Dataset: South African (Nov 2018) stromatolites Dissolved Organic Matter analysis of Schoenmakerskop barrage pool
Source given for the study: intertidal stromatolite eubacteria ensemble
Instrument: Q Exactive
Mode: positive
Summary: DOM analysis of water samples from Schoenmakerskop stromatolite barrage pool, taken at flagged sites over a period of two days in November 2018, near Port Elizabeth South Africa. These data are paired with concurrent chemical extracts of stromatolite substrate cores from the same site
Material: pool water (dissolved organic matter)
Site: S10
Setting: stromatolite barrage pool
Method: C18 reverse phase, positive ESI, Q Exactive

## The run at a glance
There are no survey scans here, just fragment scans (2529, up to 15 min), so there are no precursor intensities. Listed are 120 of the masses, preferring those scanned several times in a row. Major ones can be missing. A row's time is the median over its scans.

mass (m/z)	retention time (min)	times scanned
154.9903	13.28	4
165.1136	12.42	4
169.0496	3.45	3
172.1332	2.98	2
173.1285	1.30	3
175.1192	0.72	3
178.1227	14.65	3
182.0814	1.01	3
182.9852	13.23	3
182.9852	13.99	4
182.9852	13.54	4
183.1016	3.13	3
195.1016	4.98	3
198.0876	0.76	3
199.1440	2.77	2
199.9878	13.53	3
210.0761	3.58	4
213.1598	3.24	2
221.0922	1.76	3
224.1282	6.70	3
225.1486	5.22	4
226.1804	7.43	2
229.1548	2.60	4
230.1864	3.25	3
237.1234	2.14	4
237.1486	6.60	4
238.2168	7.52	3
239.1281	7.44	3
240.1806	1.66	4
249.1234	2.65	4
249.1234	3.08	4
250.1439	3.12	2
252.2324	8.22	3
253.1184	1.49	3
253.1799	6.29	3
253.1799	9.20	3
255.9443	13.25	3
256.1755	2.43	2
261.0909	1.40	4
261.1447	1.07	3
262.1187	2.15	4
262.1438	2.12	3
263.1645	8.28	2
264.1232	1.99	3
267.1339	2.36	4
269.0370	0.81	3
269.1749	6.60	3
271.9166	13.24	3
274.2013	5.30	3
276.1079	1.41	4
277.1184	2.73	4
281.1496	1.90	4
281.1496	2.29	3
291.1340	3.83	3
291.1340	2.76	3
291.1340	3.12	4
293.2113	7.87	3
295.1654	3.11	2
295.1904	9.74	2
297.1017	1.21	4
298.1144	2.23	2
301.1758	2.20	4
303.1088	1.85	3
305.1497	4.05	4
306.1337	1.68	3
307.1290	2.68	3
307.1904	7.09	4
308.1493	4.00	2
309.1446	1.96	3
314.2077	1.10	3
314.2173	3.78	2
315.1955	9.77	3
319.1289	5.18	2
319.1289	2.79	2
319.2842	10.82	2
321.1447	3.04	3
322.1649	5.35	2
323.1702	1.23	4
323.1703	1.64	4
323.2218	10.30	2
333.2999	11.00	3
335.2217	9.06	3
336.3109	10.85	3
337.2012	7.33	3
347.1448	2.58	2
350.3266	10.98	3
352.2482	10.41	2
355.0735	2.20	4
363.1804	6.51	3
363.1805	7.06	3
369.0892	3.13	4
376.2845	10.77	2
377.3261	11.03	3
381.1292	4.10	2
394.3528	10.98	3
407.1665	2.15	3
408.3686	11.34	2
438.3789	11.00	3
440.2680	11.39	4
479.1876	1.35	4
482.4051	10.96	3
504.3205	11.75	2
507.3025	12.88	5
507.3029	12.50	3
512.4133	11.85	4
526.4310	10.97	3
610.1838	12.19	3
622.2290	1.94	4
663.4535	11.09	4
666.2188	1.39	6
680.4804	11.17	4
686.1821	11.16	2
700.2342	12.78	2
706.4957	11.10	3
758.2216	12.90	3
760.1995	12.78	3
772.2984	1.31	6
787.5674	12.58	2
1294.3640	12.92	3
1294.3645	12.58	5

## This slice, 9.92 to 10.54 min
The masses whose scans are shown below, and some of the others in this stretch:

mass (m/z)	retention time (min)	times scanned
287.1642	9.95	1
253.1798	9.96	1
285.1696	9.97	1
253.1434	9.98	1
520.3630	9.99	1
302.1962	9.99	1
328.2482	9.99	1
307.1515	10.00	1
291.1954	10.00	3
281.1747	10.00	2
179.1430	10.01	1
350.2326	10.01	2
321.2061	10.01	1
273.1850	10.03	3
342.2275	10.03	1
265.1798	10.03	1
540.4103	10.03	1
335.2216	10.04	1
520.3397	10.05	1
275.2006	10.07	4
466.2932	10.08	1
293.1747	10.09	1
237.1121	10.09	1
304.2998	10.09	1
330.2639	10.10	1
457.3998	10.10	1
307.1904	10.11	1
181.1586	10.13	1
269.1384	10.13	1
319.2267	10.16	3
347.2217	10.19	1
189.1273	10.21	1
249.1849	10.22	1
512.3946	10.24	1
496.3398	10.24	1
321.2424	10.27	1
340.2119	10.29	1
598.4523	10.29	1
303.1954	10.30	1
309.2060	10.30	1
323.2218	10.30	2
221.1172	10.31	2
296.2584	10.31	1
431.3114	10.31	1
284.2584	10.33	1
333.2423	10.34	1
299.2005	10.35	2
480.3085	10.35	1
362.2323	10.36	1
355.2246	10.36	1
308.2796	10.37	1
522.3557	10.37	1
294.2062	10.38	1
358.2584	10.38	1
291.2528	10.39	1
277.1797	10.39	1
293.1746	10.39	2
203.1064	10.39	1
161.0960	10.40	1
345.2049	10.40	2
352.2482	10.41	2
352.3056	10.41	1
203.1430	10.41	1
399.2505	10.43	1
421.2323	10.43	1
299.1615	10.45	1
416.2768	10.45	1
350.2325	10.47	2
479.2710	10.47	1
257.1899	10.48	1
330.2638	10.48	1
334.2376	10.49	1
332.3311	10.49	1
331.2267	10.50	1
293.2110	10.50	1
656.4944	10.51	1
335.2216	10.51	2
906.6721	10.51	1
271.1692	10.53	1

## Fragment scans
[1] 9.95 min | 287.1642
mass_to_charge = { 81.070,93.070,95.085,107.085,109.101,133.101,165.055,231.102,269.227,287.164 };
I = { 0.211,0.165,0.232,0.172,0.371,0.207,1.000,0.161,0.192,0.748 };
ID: Ion formula C18H23O3+; adduct and structure open.
Peaks:
- 81.070 C6H9+
- 93.070 C7H9+
- 95.085 C7H11+
- 107.085 C8H11+
- 109.101 C8H13+
- 133.101 C10H13+
- 165.055 C9H9O3+
- 231.102 C14H15O3+ (loss of C4H8)
- 287.164 C18H23O3+ (precursor)

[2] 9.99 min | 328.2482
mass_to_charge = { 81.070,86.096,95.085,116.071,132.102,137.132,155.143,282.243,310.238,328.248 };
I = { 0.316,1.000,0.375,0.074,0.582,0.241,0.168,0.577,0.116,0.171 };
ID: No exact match. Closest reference: 3-hydroxydecanoyl leucine, CCCCCCCC(O)CC(=O)NC(CC(C)C)C(=O)O ([M+H]+ 302.2326), shifted by +26.0157 (+C2H2). (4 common, 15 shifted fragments) That gives C18H33NO4 ([M+H]+). Suggests C2H2 more (two carbons and a double bond). Treat the relationship as a lead only.
Peaks:
- 81.070 C6H9+
- 86.096 C5H12N+
- 95.085 C7H11+
- 132.102 C6H14NO2+
- 137.132 C10H17+
- 282.243 C17H32NO2+ (loss of CH2O2)
- 310.238 C18H32NO3+ (loss of H2O)
- 328.248 C18H34NO4+ (precursor)

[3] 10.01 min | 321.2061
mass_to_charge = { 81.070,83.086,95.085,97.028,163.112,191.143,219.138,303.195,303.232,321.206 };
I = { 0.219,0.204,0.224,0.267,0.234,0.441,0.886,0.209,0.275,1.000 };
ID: Ion formula C19H29O4+; adduct and structure open.
Peaks:
- 81.070 C6H9+
- 83.086 C6H11+
- 95.085 C7H11+
- 97.028 C5H5O2+
- 163.112 C11H15O+
- 191.143 C13H19O+
- 219.138 C14H19O2+
- 303.195 C19H27O3+ (loss of H2O)
- 321.206 C19H29O4+ (precursor)

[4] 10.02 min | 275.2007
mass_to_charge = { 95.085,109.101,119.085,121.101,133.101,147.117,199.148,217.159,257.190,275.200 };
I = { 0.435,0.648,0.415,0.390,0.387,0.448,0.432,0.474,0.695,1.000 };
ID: Ion formula C18H27O2+; adduct and structure open.
Peaks:
- 95.085 C7H11+
- 109.101 C8H13+
- 119.085 C9H11+
- 133.101 C10H13+
- 147.117 C11H15+
- 199.148 C15H19+ (loss of C3H8O2)
- 217.159 C15H21O+ (loss of C3H6O)
- 257.190 C18H25O+ (loss of H2O)
- 275.200 C18H27O2+ (precursor)

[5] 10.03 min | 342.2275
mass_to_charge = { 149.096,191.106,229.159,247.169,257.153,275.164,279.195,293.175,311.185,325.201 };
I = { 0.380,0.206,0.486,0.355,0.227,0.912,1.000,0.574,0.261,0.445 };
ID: C18H32NO5+; most likely C18H28O5 as [M+NH4]+. No structure assigned.
Peaks:
- 149.096 C10H13O+
- 229.159 C16H21O+
- 247.169 C16H23O2+
- 257.153 C17H21O2+
- 275.164 C17H23O3+
- 279.195 C17H27O3+ (loss of CH5NO2)
- 293.175 C17H25O4+
- 311.185 C17H27O5+ (loss of CH5N)
- 325.201 C18H29O5+ (loss of NH3)

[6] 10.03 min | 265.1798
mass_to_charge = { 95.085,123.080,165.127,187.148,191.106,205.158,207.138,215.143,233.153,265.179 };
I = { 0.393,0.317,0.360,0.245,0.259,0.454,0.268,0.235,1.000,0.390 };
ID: Ion formula C16H25O3+; adduct and structure open.
Peaks:
- 95.085 C7H11+
- 123.080 C8H11O+
- 165.127 C11H17O+
- 187.148 C14H19+ (loss of C2H6O3)
- 191.106 C12H15O2+ (loss of C4H10O)
- 205.158 C14H21O+ (loss of C2H4O2)
- 207.138 C13H19O2+ (loss of C3H6O)
- 215.143 C15H19O+
- 233.153 C15H21O2+ (loss of CH4O)
- 265.179 C16H25O3+ (precursor)

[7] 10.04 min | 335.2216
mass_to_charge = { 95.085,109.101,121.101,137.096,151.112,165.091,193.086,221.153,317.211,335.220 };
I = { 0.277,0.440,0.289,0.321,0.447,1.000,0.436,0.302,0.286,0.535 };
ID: Ion formula C20H31O4+; adduct and structure open.
Peaks:
- 95.085 C7H11+
- 109.101 C8H13+
- 137.096 C9H13O+
- 151.112 C10H15O+
- 165.091 C10H13O2+
- 193.086 C11H13O3+
- 221.153 C14H21O2+
- 317.211 C20H29O3+ (loss of H2O)
- 335.220 C20H31O4+ (precursor)

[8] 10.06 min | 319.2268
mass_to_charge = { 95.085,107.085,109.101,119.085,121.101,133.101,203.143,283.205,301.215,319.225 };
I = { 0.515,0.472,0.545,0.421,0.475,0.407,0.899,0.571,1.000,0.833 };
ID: Ion formula C20H31O3+; adduct and structure open.
Peaks:
- 95.085 C7H11+
- 107.085 C8H11+
- 109.101 C8H13+
- 119.085 C9H11+
- 133.101 C10H13+
- 203.143 C14H19O+
- 283.205 C20H27O+ (loss of 2 H2O)
- 301.215 C20H29O2+ (loss of H2O)
- 319.225 C20H31O3+ (precursor)

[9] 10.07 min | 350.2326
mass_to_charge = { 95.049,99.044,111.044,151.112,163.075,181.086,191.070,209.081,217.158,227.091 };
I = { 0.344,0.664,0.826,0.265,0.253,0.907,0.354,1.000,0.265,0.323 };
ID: C20H32NO4+; most likely C20H28O4 as [M+NH4]+. No structure assigned.
Peaks:
- 95.049 C6H7O+
- 99.044 C5H7O2+
- 111.044 C6H7O2+
- 151.112 C10H15O+
- 163.075 C10H11O2+
- 181.086 C10H13O3+
- 191.070 C11H11O3+
- 209.081 C11H13O4+
- 217.158 C15H21O+

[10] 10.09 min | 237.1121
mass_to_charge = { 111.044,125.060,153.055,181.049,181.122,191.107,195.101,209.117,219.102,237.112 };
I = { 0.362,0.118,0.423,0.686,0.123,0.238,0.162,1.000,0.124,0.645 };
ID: Ion formula C13H17O4+; adduct and structure open.
Peaks:
- 111.044 C6H7O2+
- 125.060 C7H9O2+
- 153.055 C8H9O3+ (loss of C5H8O)
- 181.049 C9H9O4+ (loss of C4H8)
- 181.122 C11H17O2+ (loss of C2O2)
- 191.107 C12H15O2+ (loss of CH2O2)
- 195.101 C11H15O3+ (loss of C2H2O)
- 209.117 C12H17O3+ (loss of CO)
- 219.102 C13H15O3+ (loss of H2O)
- 237.112 C13H17O4+ (precursor)

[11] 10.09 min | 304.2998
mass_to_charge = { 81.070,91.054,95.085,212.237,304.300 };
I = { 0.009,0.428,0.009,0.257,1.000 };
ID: Benzododecinium, CCCCCCCCCCCC[N+](C)(C)Cc1ccccc1 or a close isomer (C21H38N, [M]+). Class: Benzene and substituted derivatives.
Peaks:
- 91.054 C7H7+
- 212.237 C14H30N+ (loss of C7H8)
- 304.300 C21H38N+ (precursor)

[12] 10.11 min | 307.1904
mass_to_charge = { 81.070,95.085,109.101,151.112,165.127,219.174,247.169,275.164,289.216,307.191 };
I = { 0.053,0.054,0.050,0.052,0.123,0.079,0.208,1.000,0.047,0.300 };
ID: Ion formula C18H27O4+; adduct and structure open.
Peaks:
- 81.070 C6H9+
- 95.085 C7H11+
- 109.101 C8H13+
- 151.112 C10H15O+
- 165.127 C11H17O+
- 219.174 C15H23O+ (loss of C3H4O3)
- 247.169 C16H23O2+ (loss of C2H4O2)
- 275.164 C17H23O3+ (loss of CH4O)
- 307.191 C18H27O4+ (precursor)

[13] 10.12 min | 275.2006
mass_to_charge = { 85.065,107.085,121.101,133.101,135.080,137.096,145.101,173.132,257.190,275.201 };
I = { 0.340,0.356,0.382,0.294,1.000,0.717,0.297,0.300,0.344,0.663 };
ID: Ion formula C18H27O2+; adduct and structure open.
Peaks:
- 85.065 C5H9O+
- 107.085 C8H11+
- 133.101 C10H13+
- 135.080 C9H11O+
- 137.096 C9H13O+
- 145.101 C11H13+
- 173.132 C13H17+
- 257.190 C18H25O+ (loss of H2O)
- 275.201 C18H27O2+ (precursor)

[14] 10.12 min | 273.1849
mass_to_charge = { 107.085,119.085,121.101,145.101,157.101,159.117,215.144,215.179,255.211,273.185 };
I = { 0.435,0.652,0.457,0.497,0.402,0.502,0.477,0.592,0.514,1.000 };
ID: Ion formula C18H25O2+; adduct and structure open.
Peaks:
- 107.085 C8H11+
- 119.085 C9H11+
- 145.101 C11H13+
- 157.101 C12H13+
- 159.117 C12H15+
- 215.144 C15H19O+ (loss of C3H6O)
- 215.179 C16H23+ (loss of C2H2O2)
- 273.185 C18H25O2+ (precursor)

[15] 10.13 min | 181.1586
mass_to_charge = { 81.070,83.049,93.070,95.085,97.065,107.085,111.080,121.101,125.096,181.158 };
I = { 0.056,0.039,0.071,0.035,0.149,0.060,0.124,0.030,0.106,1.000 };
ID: Ion formula C12H21O+; adduct and structure open.
Peaks:
- 81.070 C6H9+
- 83.049 C5H7O+ (loss of C7H14)
- 93.070 C7H9+ (loss of C5H12O)
- 95.085 C7H11+ (loss of C5H10O)
- 97.065 C6H9O+ (loss of C6H12)
- 107.085 C8H11+ (loss of C4H10O)
- 111.080 C7H11O+ (loss of C5H10)
- 125.096 C8H13O+ (loss of C4H8)
- 181.158 C12H21O+ (precursor)

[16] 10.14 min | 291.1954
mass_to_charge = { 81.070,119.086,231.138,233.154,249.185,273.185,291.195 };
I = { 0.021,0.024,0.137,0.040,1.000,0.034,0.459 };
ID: Ion formula C18H27O3+; adduct and structure open.
Peaks:
- 231.138 C15H19O2+ (loss of C3H8O)
- 233.154 C15H21O2+ (loss of C3H6O)
- 249.185 C16H25O2+ (loss of C2H2O)
- 291.195 C18H27O3+ (precursor)

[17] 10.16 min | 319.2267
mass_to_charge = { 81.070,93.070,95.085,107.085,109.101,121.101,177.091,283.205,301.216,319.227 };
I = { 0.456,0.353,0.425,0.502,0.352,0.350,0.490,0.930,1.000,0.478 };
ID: Ion formula C20H31O3+; adduct and structure open.
Peaks:
- 81.070 C6H9+
- 93.070 C7H9+
- 95.085 C7H11+
- 107.085 C8H11+
- 109.101 C8H13+
- 177.091 C11H13O2+
- 283.205 C20H27O+ (loss of 2 H2O)
- 301.216 C20H29O2+ (loss of H2O)
- 319.227 C20H31O3+ (precursor)

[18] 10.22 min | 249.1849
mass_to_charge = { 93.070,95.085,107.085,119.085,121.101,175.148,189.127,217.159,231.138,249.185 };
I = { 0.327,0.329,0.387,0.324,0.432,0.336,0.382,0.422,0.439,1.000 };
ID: Ion formula C16H25O2+; adduct and structure open. This scan alone may not settle the call.
Peaks:
- 93.070 C7H9+
- 95.085 C7H11+
- 107.085 C8H11+
- 119.085 C9H11+
- 175.148 C13H19+ (loss of C3H6O2)
- 189.127 C13H17O+ (loss of C3H8O)
- 217.159 C15H21O+ (loss of CH4O)
- 249.185 C16H25O2+ (precursor)

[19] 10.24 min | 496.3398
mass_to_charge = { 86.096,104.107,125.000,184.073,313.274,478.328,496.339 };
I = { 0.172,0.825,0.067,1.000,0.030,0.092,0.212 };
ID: Level 3: LPC 16:0 | C24H50NO7P | [M+H]+.
Peaks:
- 86.096 C5H12N+
- 104.107 C5H14NO+
- 125.000 C2H6O4P+
- 184.073 C5H15NO4P+
- 478.328 C24H49NO6P+ (loss of H2O)
- 496.339 C24H51NO7P+ (precursor)

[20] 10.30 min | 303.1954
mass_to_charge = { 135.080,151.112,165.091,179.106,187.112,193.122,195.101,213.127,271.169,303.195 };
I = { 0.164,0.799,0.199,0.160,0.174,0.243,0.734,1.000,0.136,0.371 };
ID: Ion formula C19H27O3+; adduct and structure open.
Peaks:
- 135.080 C9H11O+
- 151.112 C10H15O+
- 165.091 C10H13O2+
- 179.106 C11H15O2+
- 187.112 C13H15O+
- 193.122 C12H17O2+
- 195.101 C11H15O3+
- 213.127 C15H17O+ (loss of C4H10O2)
- 271.169 C18H23O2+ (loss of CH4O)
- 303.195 C19H27O3+ (precursor)

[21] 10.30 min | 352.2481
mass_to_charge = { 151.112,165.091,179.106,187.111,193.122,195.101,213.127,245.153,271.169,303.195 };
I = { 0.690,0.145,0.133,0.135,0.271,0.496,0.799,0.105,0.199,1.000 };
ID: C20H34NO4+; most likely C20H30O4 as [M+NH4]+. No structure assigned.
Peaks:
- 151.112 C10H15O+
- 165.091 C10H13O2+
- 179.106 C11H15O2+
- 187.111 C13H15O+
- 193.122 C12H17O2+
- 195.101 C11H15O3+
- 271.169 C18H23O2+
- 303.195 C19H27O3+

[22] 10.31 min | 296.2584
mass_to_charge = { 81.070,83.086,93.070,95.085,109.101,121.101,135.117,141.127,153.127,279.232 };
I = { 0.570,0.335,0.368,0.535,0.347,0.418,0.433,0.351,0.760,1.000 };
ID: Ion formula C18H34NO2+; adduct and structure open.
Peaks:
- 81.070 C6H9+
- 83.086 C6H11+
- 93.070 C7H9+
- 95.085 C7H11+
- 109.101 C8H13+
- 135.117 C10H15+
- 141.127 C9H17O+
- 153.127 C10H17O+
- 279.232 C18H31O2+ (loss of NH3)

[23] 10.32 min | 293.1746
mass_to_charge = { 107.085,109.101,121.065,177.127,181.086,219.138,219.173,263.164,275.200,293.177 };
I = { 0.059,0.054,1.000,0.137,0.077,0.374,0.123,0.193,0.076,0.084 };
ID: Ion formula C17H25O4+; adduct and structure open.
Peaks:
- 107.085 C8H11+
- 109.101 C8H13+
- 121.065 C8H9O+
- 177.127 C12H17O+
- 181.086 C10H13O3+
- 219.138 C14H19O2+ (loss of C3H6O2)
- 263.164 C16H23O3+ (loss of CH2O)
- 293.177 C17H25O4+ (precursor)

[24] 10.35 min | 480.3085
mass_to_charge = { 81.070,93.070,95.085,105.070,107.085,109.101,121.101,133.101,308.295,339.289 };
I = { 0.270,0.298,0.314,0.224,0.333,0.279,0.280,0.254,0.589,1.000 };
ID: Level 3: LPE 18:1 | C23H46NO7P | [M+H]+. Double-bond position and branching are not determined.
Peaks:
- 81.070 C6H9+
- 93.070 C7H9+
- 95.085 C7H11+
- 105.070 C8H9+
- 107.085 C8H11+
- 109.101 C8H13+
- 133.101 C10H13+
- 308.295 C20H38NO+
- 339.289 C21H39O3+

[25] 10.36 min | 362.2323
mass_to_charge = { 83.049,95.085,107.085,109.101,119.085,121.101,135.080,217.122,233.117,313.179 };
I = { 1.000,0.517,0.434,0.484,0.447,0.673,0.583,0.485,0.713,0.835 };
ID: Ion formula C21H32NO4+; adduct and structure open. Class: Prenol lipids.
Peaks:
- 83.049 C5H7O+
- 95.085 C7H11+
- 107.085 C8H11+
- 109.101 C8H13+
- 119.085 C9H11+
- 135.080 C9H11O+
- 217.122 C14H17O2+
- 233.117 C14H17O3+
- 313.179 C20H25O3+

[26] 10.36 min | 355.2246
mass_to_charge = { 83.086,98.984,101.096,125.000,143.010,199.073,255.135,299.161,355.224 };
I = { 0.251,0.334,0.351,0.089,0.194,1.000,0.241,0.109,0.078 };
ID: C16H36O6P+; most likely C16H35O6P as [M+H]+. No structure assigned. Class: Organic phosphoric acids and derivatives.
Peaks:
- 83.086 C6H11+
- 98.984 H4O4P+
- 101.096 C6H13O+
- 125.000 C2H6O4P+
- 143.010 C2H8O5P+
- 199.073 C6H16O5P+
- 255.135 C10H24O5P+
- 299.161 C12H28O6P+ (loss of C4H8)
- 355.224 C16H36O6P+ (precursor)
Candidates for C16H35O6P [M+H]+, with the chance of each:
- CCCCOCCOP(=O)(OCCCC)OCCOCCCC (in silico) (0.22)
- none of these (0.78)

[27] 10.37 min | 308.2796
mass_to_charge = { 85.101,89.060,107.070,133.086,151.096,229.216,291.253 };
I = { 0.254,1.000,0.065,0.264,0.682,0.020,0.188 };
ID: [M+NH4]+ of C16H34O4; a weak lead is 2-[2-(2-decoxyethoxy)ethoxy]ethanol, CCCCCCCCCCOCCOCCOCCO or something close to it. Class: Organooxygen compounds.
Peaks:
- 85.101 C6H13+
- 107.070 C4H11O3+
- 151.096 C6H15O4+
- 291.253 C16H35O4+ (loss of NH3)

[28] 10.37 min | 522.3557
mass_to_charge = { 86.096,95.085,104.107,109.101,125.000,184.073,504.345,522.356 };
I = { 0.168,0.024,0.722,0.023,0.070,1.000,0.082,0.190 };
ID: LPC 18:1, C26H52NO7P, [M+H]+; lysophosphatidylcholine by its class-specific fragments.
Peaks:
- 86.096 C5H12N+
- 104.107 C5H14NO+
- 125.000 C2H6O4P+
- 184.073 C5H15NO4P+
- 504.345 C26H51NO6P+ (loss of H2O)
- 522.356 C26H53NO7P+ (precursor)

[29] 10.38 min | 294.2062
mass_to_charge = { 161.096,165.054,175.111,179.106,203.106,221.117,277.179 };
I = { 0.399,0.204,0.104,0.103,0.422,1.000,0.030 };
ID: Ion formula C17H28NO3+; adduct and structure open. Class: Benzene and substituted derivatives.
Peaks:
- 161.096 C11H13O+
- 165.054 C9H9O3+
- 175.111 C12H15O+
- 179.106 C11H15O2+
- 221.117 C13H17O3+ (loss of C4H11N)

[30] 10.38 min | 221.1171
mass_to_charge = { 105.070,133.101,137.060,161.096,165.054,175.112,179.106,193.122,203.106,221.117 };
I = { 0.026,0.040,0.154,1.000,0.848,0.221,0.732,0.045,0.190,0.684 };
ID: Ion formula C13H17O3+; adduct and structure open.
Peaks:
- 133.101 C10H13+ (loss of C3H4O3)
- 137.060 C8H9O2+ (loss of C5H8O)
- 161.096 C11H13O+ (loss of C2H4O2)
- 165.054 C9H9O3+ (loss of C4H8)
- 175.112 C12H15O+ (loss of CH2O2)
- 179.106 C11H15O2+ (loss of C2H2O)
- 193.122 C12H17O2+ (loss of CO)
- 203.106 C13H15O2+ (loss of H2O)
- 221.117 C13H17O3+ (precursor)

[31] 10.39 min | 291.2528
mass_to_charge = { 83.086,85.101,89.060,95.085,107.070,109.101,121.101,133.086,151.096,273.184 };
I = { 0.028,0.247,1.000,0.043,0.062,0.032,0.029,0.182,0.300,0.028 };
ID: Elutes with scan 27, and the two masses fit one molecule, C16H34O4, as [M+NH4]+ there and [M+H]+ here. So this ion is probably C16H35O4+.
Peaks:
- 85.101 C6H13+
- 95.085 C7H11+
- 107.070 C4H11O3+
- 151.096 C6H15O4+

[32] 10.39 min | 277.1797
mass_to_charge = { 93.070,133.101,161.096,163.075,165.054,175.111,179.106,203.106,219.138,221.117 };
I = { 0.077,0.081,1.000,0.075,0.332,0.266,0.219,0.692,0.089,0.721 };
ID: Ion formula C17H25O3+; adduct and structure open.
Peaks:
- 93.070 C7H9+
- 133.101 C10H13+
- 161.096 C11H13O+
- 163.075 C10H11O2+
- 165.054 C9H9O3+
- 175.111 C12H15O+
- 179.106 C11H15O2+ (loss of C6H10O)
- 203.106 C13H15O2+ (loss of C4H10O)
- 219.138 C14H19O2+ (loss of C3H6O)
- 221.117 C13H17O3+ (loss of C4H8)

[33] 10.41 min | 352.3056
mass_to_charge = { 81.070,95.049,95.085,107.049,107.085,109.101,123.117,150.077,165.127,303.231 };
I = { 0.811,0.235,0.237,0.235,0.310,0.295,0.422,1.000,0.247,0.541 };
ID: C18H42NO5+; most likely C18H38O5 as [M+NH4]+. No structure assigned. Class: Organooxygen compounds. This scan alone may not settle the call.
Peaks:
- 81.070 C6H9+
- 95.049 C6H7O+
- 95.085 C7H11+
- 107.049 C7H7O+
- 107.085 C8H11+
- 109.101 C8H13+
- 123.117 C9H15+
- 165.127 C11H17O+
Candidates for C18H38O5 [M+NH4]+, with the chance of each:
- 2-[2-[2-(2-decoxyethoxy)ethoxy]ethoxy]ethanol, CCCCCCCCCCOCCOCCOCCOCCO (0.33)
- 2-[2-[2-[2-(8-methylnonoxy)ethoxy]ethoxy]ethoxy]ethanol, CC(C)CCCCCCCOCCOCCOCCOCCO (0.04)
- none of these (0.63)

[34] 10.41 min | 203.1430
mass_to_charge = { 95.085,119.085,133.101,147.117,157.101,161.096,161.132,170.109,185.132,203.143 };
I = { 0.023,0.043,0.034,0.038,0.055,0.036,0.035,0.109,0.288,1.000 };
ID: Ion formula C14H19O+; adduct and structure open.
Peaks:
- 95.085 C7H11+
- 119.085 C9H11+ (loss of C5H8O)
- 133.101 C10H13+ (loss of C4H6O)
- 147.117 C11H15+ (loss of C3H4O)
- 157.101 C12H13+ (loss of C2H6O)
- 161.096 C11H13O+ (loss of C3H6)
- 161.132 C12H17+ (loss of C2H2O)
- 170.109 C13H14+•
- 185.132 C14H17+ (loss of H2O)
- 203.143 C14H19O+ (precursor)

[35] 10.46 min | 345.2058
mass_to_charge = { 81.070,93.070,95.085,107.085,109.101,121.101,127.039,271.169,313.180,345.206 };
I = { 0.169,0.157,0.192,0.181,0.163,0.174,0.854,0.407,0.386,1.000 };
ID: Ion formula C21H29O4+; adduct and structure open.
Peaks:
- 81.070 C6H9+
- 93.070 C7H9+
- 95.085 C7H11+
- 107.085 C8H11+
- 109.101 C8H13+
- 127.039 C6H7O3+
- 271.169 C18H23O2+ (loss of C3H6O2)
- 313.180 C20H25O3+ (loss of CH4O)
- 345.206 C21H29O4+ (precursor)

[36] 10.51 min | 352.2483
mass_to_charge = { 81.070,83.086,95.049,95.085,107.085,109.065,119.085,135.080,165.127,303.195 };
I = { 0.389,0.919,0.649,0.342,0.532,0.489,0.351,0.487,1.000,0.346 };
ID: C20H34NO4+; most likely C20H30O4 as [M+NH4]+. No structure assigned.
Peaks:
- 81.070 C6H9+
- 83.086 C6H11+
- 95.049 C6H7O+
- 95.085 C7H11+
- 107.085 C8H11+
- 109.065 C7H9O+
- 119.085 C9H11+
- 135.080 C9H11O+
- 165.127 C11H17O+
- 303.195 C19H27O3+

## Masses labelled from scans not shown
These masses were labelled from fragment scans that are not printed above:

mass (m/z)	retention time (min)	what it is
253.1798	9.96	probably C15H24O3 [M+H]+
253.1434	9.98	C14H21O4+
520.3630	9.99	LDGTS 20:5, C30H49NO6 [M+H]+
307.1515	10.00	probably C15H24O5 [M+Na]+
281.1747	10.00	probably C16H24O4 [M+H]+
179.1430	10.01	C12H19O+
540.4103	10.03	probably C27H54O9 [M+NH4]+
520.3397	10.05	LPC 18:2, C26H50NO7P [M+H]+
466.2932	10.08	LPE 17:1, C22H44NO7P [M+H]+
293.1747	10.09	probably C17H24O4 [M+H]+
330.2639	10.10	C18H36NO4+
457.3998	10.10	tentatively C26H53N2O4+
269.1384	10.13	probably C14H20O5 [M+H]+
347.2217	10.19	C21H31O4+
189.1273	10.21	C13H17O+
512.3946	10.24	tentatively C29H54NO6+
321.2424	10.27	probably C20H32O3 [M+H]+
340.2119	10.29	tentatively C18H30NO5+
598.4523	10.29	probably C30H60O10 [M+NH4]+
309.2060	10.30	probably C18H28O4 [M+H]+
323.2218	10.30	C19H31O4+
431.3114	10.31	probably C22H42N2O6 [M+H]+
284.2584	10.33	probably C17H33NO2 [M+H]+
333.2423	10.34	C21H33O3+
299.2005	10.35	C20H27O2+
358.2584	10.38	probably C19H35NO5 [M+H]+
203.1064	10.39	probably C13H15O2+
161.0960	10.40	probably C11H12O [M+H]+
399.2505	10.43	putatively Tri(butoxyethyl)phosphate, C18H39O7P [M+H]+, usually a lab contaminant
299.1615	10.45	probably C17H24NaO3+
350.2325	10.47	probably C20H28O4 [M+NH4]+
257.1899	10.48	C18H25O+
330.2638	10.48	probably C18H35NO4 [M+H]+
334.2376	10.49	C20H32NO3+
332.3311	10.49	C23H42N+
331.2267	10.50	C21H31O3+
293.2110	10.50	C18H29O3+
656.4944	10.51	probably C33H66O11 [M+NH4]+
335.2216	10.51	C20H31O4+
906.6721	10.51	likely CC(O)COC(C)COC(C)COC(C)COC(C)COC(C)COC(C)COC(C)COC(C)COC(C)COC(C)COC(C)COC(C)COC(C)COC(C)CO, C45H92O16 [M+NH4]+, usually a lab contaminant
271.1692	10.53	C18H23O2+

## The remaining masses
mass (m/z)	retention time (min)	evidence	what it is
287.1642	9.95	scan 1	C18H23O3+
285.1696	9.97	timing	probably [M+H]+ of the molecule that gives 307.1515 (C15H24O5)
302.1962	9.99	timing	probably [M+NH4]+ of the molecule that gives 307.1515 (C15H24O5)
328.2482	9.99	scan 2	probably C18H33NO4 [M+H]+
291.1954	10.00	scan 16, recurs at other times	C18H27O3+ (perhaps background, or a peak's tail)
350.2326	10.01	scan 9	probably C20H28O4 [M+NH4]+
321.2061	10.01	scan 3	C19H29O4+
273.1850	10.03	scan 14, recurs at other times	C18H25O2+ (perhaps background, or a peak's tail)
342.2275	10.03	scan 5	probably C18H28O5 [M+NH4]+
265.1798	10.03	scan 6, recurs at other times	C16H25O3+ (perhaps background, or a peak's tail)
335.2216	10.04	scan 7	C20H31O4+
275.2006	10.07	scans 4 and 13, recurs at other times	C18H27O2+ (perhaps background, or a peak's tail)
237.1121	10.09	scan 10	C13H17O4+
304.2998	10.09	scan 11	Benzododecinium or an isomer, C21H38N [M]+, usually a lab contaminant
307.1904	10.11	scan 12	C18H27O4+
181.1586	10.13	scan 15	C12H21O+
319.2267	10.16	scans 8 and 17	C20H31O3+
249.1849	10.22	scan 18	probably C16H25O2+
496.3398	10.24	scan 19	LPC 16:0, C24H50NO7P [M+H]+
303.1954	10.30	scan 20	C19H27O3+
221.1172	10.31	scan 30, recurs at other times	C13H17O3+ (perhaps background, or a peak's tail)
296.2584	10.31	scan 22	C18H34NO2+
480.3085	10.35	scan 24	LPE 18:1, C23H46NO7P [M+H]+
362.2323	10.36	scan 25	C21H32NO4+
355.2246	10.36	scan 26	probably C16H35O6P [M+H]+
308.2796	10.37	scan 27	tentatively 2-[2-(2-decoxyethoxy)ethoxy]ethanol or an isomer, C16H34O4 [M+NH4]+, usually a lab contaminant
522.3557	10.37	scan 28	LPC 18:1, C26H52NO7P [M+H]+
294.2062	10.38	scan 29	C17H28NO3+
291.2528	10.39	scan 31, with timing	probably [M+H]+ of the molecule that gives 308.2796 (tentatively 2-[2-(2-decoxyethoxy)ethoxy]ethanol or an isomer), usually a lab contaminant
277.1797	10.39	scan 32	C17H25O3+
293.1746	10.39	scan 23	C17H25O4+
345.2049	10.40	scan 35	C21H29O4+
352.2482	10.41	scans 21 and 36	probably C20H30O4 [M+NH4]+
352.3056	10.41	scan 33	probably C18H38O5 [M+NH4]+
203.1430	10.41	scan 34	C14H19O+
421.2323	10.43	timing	probably [M+Na]+ of the molecule that gives 399.2505 (putatively Tri(butoxyethyl)phosphate), usually a lab contaminant
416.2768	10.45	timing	probably [M+NH4]+ of the molecule that gives 399.2505 (putatively Tri(butoxyethyl)phosphate), usually a lab contaminant
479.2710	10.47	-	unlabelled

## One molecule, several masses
- At 10.00 min, 3 masses probably come from one molecule, C15H24O5: 307.1515 [M+Na]+, 285.1696 [M+H]+ and 302.1962 [M+NH4]+.
- At 10.37 min, 2 masses probably come from one molecule, tentatively 2-[2-(2-decoxyethoxy)ethoxy]ethanol or an isomer (C16H34O4), usually a lab contaminant: 308.2796 [M+NH4]+ and 291.2528 [M+H]+.
- At 10.43 min, 3 masses probably come from one molecule, putatively Tri(butoxyethyl)phosphate (C18H39O7P), usually a lab contaminant: 399.2505 [M+H]+, 421.2323 [M+Na]+ and 416.2768 [M+NH4]+.